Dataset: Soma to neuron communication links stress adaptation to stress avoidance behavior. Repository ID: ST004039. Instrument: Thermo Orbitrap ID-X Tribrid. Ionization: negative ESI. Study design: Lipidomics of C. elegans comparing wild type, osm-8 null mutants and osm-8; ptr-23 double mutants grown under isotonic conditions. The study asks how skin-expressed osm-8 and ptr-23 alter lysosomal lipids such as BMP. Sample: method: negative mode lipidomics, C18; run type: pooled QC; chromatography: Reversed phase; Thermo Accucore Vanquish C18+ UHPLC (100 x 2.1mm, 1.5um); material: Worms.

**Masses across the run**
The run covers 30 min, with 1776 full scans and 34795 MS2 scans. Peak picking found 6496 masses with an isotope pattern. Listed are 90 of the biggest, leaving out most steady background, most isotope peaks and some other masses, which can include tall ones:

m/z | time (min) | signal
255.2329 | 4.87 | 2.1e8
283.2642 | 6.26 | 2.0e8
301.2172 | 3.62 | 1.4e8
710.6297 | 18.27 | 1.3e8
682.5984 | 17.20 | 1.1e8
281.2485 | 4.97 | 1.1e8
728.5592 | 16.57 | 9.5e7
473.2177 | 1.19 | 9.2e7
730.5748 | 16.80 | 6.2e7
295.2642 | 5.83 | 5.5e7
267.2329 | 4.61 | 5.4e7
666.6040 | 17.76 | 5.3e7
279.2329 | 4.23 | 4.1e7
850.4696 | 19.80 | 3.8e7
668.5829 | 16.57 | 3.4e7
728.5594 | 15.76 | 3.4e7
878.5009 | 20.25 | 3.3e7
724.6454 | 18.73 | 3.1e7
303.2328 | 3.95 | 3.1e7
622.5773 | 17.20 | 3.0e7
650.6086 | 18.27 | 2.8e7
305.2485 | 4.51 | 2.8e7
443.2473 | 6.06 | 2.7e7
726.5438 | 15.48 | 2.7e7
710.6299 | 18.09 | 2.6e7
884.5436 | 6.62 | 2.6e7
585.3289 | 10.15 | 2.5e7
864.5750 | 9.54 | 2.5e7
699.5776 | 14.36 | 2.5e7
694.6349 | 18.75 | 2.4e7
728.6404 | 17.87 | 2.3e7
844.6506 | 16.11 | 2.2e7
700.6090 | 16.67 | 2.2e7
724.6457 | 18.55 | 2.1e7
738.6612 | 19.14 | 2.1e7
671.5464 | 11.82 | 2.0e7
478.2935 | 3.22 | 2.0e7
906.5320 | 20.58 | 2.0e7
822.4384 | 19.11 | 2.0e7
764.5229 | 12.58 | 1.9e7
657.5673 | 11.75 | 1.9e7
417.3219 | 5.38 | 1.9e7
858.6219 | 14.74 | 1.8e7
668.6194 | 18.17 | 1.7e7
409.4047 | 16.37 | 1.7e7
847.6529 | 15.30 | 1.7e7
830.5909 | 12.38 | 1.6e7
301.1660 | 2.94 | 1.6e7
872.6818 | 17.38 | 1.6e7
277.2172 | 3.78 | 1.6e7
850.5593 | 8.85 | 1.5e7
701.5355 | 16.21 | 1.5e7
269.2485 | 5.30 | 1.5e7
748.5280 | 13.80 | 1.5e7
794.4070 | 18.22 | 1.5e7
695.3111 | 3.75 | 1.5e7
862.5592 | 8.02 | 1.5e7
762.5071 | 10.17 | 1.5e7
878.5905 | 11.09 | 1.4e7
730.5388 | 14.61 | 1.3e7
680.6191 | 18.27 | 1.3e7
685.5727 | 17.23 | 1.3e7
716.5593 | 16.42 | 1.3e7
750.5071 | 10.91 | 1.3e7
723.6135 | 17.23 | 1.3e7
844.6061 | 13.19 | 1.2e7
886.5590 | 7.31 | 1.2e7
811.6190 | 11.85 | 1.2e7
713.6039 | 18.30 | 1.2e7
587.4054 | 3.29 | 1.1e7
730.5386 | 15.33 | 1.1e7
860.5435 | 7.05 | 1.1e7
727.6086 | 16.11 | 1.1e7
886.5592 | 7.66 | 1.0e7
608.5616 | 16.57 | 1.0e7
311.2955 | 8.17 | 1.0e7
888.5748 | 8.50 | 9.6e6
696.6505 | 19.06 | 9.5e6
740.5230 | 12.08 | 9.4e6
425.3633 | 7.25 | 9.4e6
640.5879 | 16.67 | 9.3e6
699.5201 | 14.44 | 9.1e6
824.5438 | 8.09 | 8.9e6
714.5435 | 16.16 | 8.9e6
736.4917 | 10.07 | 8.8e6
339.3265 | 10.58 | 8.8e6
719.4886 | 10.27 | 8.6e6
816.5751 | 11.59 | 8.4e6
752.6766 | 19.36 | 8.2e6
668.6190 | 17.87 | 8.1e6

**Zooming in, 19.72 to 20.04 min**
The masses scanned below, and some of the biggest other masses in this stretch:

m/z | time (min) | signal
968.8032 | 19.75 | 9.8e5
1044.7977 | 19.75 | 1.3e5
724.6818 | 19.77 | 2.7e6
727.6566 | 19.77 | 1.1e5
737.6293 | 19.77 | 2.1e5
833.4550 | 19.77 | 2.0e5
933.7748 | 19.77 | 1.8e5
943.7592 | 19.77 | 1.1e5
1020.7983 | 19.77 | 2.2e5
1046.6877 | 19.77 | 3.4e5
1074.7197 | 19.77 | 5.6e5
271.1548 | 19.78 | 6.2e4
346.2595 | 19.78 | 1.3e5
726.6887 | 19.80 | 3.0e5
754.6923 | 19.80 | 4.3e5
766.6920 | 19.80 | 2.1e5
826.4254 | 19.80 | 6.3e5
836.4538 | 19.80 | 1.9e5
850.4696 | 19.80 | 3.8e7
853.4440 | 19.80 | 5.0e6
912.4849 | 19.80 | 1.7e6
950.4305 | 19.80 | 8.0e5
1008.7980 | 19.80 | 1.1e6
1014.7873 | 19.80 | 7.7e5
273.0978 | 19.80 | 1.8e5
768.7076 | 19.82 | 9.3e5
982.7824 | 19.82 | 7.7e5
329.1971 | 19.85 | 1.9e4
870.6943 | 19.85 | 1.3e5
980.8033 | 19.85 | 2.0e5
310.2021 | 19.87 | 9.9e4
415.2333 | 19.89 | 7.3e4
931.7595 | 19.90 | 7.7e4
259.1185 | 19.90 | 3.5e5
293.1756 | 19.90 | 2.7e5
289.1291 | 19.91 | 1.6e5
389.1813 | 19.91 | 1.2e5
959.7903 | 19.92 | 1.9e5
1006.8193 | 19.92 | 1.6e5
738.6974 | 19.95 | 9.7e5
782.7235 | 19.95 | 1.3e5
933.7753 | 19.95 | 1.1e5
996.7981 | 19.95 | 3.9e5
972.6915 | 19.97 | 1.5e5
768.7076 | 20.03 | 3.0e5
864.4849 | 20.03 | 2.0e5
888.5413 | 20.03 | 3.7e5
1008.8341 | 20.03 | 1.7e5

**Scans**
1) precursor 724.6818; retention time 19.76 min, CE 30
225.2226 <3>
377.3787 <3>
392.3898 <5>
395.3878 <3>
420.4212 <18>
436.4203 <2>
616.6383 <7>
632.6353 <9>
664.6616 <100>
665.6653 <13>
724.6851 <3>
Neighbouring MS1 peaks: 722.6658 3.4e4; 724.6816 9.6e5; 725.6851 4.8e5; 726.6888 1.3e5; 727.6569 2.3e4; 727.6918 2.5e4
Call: The ion is C45H90NO5-. Likely class: Sphingolipids.
Assigned peaks:
724.6851: C45H90NO5- (precursor)
664.6616: C43H86NO3- loss of C2H4O2
632.6353: C42H82NO2- loss of C3H8O3
420.4212: C28H54NO-
392.3898: C26H50NO-

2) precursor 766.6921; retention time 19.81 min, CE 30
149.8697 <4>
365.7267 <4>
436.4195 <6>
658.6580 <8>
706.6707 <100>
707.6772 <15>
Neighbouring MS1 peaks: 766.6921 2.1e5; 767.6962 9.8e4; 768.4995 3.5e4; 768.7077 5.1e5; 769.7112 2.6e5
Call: The ion is C47H92NO6-.
Assigned peaks:
706.6707: C45H88NO4- loss of C2H4O2

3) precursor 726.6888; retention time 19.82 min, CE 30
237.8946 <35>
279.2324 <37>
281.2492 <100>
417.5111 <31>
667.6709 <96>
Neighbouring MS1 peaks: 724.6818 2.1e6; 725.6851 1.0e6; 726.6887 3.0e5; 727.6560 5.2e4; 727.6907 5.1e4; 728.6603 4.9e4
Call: Best ion formula, uncertain: C45H90NO5-. The selected precursor is its M+2 isotope peak.

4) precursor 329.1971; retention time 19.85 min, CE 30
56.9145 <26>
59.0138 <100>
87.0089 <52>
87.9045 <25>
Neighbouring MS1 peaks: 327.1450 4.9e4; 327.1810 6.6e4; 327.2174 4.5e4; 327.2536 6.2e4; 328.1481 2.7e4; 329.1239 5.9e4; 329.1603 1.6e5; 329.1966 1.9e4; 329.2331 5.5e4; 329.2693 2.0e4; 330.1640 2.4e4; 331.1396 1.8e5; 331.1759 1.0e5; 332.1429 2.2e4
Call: Best ion formula, uncertain: C17H29O6-. Another ion of the same compound would help confirm this. The spectrum may be mixed.
Assigned peaks:
87.0089: C3H3O3-
59.0138: C2H3O2-

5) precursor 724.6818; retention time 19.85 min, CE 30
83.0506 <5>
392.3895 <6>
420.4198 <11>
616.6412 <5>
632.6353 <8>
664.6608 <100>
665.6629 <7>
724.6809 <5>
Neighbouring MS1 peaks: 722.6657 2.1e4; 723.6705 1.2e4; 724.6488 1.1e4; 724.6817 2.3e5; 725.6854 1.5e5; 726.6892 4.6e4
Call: [M+CH3COO]- of Cer 43:0;O2, C43H87NO3.
Assigned peaks:
724.6809: C45H90NO5- (precursor)
664.6608: C43H86NO3- loss of C2H4O2
632.6353: C42H82NO2- loss of C3H8O3
616.6412: C42H82NO-
392.3895: C26H50NO-
83.0506: C5H7O-

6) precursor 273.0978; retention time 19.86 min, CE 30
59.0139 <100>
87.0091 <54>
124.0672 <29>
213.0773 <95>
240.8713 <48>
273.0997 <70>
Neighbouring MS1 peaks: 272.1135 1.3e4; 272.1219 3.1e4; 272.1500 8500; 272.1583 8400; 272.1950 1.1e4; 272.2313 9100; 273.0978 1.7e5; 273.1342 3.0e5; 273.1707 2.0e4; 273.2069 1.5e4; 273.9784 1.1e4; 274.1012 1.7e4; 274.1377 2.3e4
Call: The ion is C12H17O7-.
Assigned peaks:
273.0997: C12H17O7- (precursor)
213.0773: C10H13O5- loss of C2H4O2
87.0091: C3H3O3-
59.0139: C2H3O2-

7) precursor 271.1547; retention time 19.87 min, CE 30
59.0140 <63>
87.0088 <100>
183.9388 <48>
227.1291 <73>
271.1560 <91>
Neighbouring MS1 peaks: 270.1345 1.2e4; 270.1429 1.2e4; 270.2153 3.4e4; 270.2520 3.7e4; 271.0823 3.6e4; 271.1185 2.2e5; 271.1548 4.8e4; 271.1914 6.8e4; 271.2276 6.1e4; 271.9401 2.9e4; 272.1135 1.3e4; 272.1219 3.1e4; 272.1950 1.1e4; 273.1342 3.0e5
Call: The ion is C14H23O5-.
Assigned peaks:
271.1560: C14H23O5- (precursor)
227.1291: C12H19O4- loss of C2H4O
87.0088: C3H3O3-
59.0140: C2H3O2-
Possible structures (probability):
0.09 dipentyl 2,3-dihydroxybutanedioate, CCCCCOC(=O)C(O)C(O)C(=O)OCCCCC as [M-H-H2O]-
0.03 2-(5-ethylnon-2-enoyloxy)-2-hydroxypropanoic acid, CCCCC(CC)CC=CC(=O)OC(C)(O)C(=O)O as [M-H]-
0.88 not listed

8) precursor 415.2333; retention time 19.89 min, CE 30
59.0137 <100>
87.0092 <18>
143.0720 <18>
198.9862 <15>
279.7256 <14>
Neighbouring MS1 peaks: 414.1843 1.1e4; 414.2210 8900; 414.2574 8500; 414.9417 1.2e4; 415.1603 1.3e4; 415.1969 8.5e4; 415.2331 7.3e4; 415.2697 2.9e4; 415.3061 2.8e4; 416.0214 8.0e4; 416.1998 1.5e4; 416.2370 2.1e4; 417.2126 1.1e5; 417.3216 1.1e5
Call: The ion is C21H35O8-.
Assigned peaks:
143.0720: C7H11O3-
87.0092: C3H3O3-
59.0137: C2H3O2-

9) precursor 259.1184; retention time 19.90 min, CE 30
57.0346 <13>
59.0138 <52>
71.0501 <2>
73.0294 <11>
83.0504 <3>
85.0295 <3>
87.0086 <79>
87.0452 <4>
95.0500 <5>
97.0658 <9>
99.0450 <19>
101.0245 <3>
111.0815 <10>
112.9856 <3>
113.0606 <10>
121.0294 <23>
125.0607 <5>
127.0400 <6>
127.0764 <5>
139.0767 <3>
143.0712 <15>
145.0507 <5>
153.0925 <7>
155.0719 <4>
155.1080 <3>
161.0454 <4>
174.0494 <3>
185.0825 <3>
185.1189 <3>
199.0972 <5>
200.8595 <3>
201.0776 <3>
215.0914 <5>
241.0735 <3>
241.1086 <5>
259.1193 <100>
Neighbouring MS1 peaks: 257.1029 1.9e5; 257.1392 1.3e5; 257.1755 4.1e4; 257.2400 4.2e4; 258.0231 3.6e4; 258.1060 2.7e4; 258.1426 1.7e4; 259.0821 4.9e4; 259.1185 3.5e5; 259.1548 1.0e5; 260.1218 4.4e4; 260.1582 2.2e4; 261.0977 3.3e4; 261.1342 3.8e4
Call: The ion is C12H19O6-.
Assigned peaks:
259.1193: C12H19O6- (precursor)
241.1086: C12H17O5- loss of H2O
201.0776: C9H13O5- loss of C3H6O
199.0972: C10H15O4- loss of C2H4O2
185.1189: C10H17O3- loss of C2H2O3
161.0454: C6H9O5- loss of C6H10O
155.1080: C9H15O2-
155.0719: C8H11O3-
153.0925: C9H13O2-
145.0507: C6H9O4-
143.0712: C7H11O3-
127.0764: C7H11O2-
127.0400: C6H7O3-
125.0607: C7H9O2-
121.0294: C7H5O2-
113.0606: C6H9O2-
111.0815: C7H11O-
99.0450: C5H7O2-
97.0658: C6H9O-
95.0500: C6H7O-
87.0452: C4H7O2-
87.0086: C3H3O3-
83.0504: C5H7O-
73.0294: C3H5O2-
59.0138: C2H3O2-
57.0346: C3H5O-

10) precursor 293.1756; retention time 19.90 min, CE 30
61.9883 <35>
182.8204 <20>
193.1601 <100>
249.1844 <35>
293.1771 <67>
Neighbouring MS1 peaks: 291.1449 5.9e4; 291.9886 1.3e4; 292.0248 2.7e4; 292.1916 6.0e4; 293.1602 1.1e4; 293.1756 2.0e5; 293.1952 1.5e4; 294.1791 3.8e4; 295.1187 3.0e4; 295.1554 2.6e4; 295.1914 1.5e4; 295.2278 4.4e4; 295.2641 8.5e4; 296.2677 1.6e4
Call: The ion is C17H25O4-.
Assigned peaks:
293.1771: C17H25O4- (precursor)
193.1601: C13H21O-

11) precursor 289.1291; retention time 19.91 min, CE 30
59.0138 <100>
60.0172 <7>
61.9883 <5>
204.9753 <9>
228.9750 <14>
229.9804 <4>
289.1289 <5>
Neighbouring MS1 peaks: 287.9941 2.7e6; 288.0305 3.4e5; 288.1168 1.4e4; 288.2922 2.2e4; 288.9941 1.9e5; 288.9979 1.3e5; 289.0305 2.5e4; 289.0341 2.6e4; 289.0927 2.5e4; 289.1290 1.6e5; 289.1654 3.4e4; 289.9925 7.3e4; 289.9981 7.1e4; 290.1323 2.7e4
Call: The ion is C13H21O7-. Another ion of the same compound would help confirm this.
Assigned peaks:
289.1289: C13H21O7- (precursor)
59.0138: C2H3O2-

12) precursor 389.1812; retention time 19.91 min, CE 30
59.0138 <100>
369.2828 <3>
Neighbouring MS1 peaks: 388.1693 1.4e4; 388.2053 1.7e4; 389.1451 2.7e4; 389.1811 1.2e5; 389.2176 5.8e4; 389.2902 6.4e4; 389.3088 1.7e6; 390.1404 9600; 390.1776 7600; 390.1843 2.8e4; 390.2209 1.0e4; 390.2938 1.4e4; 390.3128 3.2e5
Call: The ion is C18H29O9-.
Assigned peaks:
59.0138: C2H3O2-

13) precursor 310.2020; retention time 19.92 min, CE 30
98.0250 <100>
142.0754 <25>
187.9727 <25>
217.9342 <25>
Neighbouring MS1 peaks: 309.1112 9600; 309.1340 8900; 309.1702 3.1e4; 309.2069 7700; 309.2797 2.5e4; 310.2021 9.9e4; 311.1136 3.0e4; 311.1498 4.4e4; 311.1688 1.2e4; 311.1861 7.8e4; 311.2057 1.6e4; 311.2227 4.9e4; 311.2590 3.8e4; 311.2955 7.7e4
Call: The ion is C17H28NO4-.
Assigned peaks:
98.0250: C4H4NO2-

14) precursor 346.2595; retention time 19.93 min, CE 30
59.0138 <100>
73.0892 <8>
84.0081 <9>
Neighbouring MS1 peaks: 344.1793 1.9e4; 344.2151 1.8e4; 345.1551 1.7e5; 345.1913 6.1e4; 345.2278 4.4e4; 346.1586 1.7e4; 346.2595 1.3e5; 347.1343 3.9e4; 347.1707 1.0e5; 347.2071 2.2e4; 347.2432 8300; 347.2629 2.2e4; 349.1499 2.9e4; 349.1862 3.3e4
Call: The ion is C18H36NO5-.
Assigned peaks:
84.0081: C3H2NO2-
59.0138: C2H3O2-

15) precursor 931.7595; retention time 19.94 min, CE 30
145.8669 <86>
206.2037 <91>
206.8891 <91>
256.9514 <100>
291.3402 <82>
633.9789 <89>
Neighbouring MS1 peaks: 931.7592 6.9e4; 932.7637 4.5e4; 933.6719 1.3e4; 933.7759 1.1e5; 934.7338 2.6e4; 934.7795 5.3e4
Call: Best ion formula, uncertain: C57H103O9-. Some main peaks are unassigned, so the spectrum may be mixed.

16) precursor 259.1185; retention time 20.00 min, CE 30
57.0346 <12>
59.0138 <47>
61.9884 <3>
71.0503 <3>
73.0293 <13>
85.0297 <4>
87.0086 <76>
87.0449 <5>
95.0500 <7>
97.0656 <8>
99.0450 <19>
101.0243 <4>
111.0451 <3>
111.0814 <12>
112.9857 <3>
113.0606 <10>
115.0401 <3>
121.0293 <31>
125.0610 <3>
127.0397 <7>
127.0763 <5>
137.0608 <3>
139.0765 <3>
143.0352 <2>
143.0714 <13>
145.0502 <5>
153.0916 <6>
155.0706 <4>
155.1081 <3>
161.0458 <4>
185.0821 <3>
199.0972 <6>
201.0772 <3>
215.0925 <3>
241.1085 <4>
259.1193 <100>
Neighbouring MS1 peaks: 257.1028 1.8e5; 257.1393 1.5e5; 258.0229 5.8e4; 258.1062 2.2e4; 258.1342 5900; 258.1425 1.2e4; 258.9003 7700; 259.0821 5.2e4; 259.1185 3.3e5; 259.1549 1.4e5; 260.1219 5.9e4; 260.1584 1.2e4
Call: The ion is C12H19O6-.
Assigned peaks:
259.1193: C12H19O6- (precursor)
241.1085: C12H17O5- loss of H2O
215.0925: C10H15O5- loss of C2H4O
201.0772: C9H13O5- loss of C3H6O
199.0972: C10H15O4- loss of C2H4O2
161.0458: C6H9O5- loss of C6H10O
155.0706: C8H11O3-
153.0916: C9H13O2-
145.0502: C6H9O4-
143.0714: C7H11O3-
139.0765: C8H11O2-
137.0608: C8H9O2-
127.0763: C7H11O2-
127.0397: C6H7O3-
125.0610: C7H9O2-
121.0293: C7H5O2-
113.0606: C6H9O2-
111.0814: C7H11O-
101.0243: C4H5O3-
99.0450: C5H7O2-
97.0656: C6H9O-
95.0500: C6H7O-
87.0449: C4H7O2-
87.0086: C3H3O3-
85.0297: C4H5O2-
73.0293: C3H5O2-
59.0138: C2H3O2-
57.0346: C3H5O-

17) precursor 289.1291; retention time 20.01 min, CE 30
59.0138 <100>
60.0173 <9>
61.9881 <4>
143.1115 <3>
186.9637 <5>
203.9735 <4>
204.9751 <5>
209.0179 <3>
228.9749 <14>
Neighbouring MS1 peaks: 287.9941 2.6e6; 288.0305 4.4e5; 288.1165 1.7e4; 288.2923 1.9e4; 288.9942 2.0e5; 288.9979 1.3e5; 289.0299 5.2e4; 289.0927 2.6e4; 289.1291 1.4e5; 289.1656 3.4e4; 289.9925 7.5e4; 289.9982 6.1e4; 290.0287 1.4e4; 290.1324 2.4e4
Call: The ion is C13H21O7-. Another ion of the same compound would help confirm this.
Assigned peaks:
59.0138: C2H3O2-

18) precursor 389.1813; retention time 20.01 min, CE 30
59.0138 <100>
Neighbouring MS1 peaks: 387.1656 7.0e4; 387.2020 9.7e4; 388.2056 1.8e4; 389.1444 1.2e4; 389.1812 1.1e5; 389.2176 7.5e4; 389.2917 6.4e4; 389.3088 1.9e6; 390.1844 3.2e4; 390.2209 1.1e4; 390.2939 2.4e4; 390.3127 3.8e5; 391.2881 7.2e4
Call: The ion is C18H29O9-.
Assigned peaks:
59.0138: C2H3O2-

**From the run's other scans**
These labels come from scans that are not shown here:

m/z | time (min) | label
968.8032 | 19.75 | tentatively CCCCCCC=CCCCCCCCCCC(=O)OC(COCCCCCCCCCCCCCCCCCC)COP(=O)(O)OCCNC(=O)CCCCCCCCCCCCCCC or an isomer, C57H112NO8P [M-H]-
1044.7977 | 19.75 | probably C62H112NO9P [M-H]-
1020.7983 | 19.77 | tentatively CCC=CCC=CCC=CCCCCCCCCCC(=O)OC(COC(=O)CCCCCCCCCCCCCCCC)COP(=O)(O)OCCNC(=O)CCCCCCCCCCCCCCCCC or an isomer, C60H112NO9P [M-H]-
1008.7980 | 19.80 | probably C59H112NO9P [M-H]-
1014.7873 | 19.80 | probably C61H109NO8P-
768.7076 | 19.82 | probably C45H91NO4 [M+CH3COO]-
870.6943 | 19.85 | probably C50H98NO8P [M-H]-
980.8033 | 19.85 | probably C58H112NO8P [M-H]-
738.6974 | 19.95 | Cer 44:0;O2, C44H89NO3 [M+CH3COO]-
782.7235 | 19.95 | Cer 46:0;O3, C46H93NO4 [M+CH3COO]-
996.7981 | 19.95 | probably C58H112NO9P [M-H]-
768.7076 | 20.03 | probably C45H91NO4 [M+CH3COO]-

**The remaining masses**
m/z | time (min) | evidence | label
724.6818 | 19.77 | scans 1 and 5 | Cer 43:0;O2, C43H87NO3 [M+CH3COO]-
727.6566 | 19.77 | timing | probably [M+NO3]- of the molecule that gives 724.6818 (Cer 43:0;O2)
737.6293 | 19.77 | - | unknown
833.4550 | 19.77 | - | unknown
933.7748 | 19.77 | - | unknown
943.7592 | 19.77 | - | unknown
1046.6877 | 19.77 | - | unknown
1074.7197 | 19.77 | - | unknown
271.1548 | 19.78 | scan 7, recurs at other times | C14H23O5- (perhaps background, or a peak's tail)
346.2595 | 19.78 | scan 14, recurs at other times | C18H36NO5- (perhaps background, or a peak's tail)
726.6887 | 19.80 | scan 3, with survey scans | probably an isotope peak of 724.6818
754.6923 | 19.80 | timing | probably [M+HCOO]- of the molecule that gives 768.7076 (C45H91NO4)
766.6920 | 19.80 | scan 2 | C47H92NO6-
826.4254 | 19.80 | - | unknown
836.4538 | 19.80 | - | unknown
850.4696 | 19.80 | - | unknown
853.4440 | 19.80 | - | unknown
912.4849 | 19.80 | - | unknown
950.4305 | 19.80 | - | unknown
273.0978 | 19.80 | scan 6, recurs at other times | C12H17O7- (perhaps background, or a peak's tail)
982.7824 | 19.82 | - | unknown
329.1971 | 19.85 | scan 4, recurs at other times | tentatively C17H29O6- (the spectrum may be mixed) (perhaps background, or a peak's tail)
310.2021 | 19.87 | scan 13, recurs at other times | C17H28NO4- (perhaps background, or a peak's tail)
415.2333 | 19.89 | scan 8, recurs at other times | C21H35O8- (perhaps background, or a peak's tail)
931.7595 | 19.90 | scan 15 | tentatively C57H103O9- (the spectrum may be mixed)
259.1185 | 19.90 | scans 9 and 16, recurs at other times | C12H19O6- (perhaps background, or a peak's tail)
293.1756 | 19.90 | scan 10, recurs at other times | C17H25O4- (perhaps background, or a peak's tail)
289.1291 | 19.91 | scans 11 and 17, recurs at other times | probably C13H21O7- (perhaps background, or a peak's tail)
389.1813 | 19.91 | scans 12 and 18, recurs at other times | C18H29O9- (perhaps background, or a peak's tail)
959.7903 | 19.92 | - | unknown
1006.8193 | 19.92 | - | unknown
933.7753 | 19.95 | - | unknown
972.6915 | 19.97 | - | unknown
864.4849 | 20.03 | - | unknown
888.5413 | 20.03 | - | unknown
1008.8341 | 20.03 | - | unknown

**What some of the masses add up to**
- At 19.77 min, 2 masses probably come from one molecule, Cer 43:0;O2 (C43H87NO3): 724.6818 [M+CH3COO]- and 727.6566 [M+NO3]-.
- At 19.82 min, 2 masses probably come from one molecule, C45H91NO4: 768.7076 [M+CH3COO]- and 754.6923 [M+HCOO]-.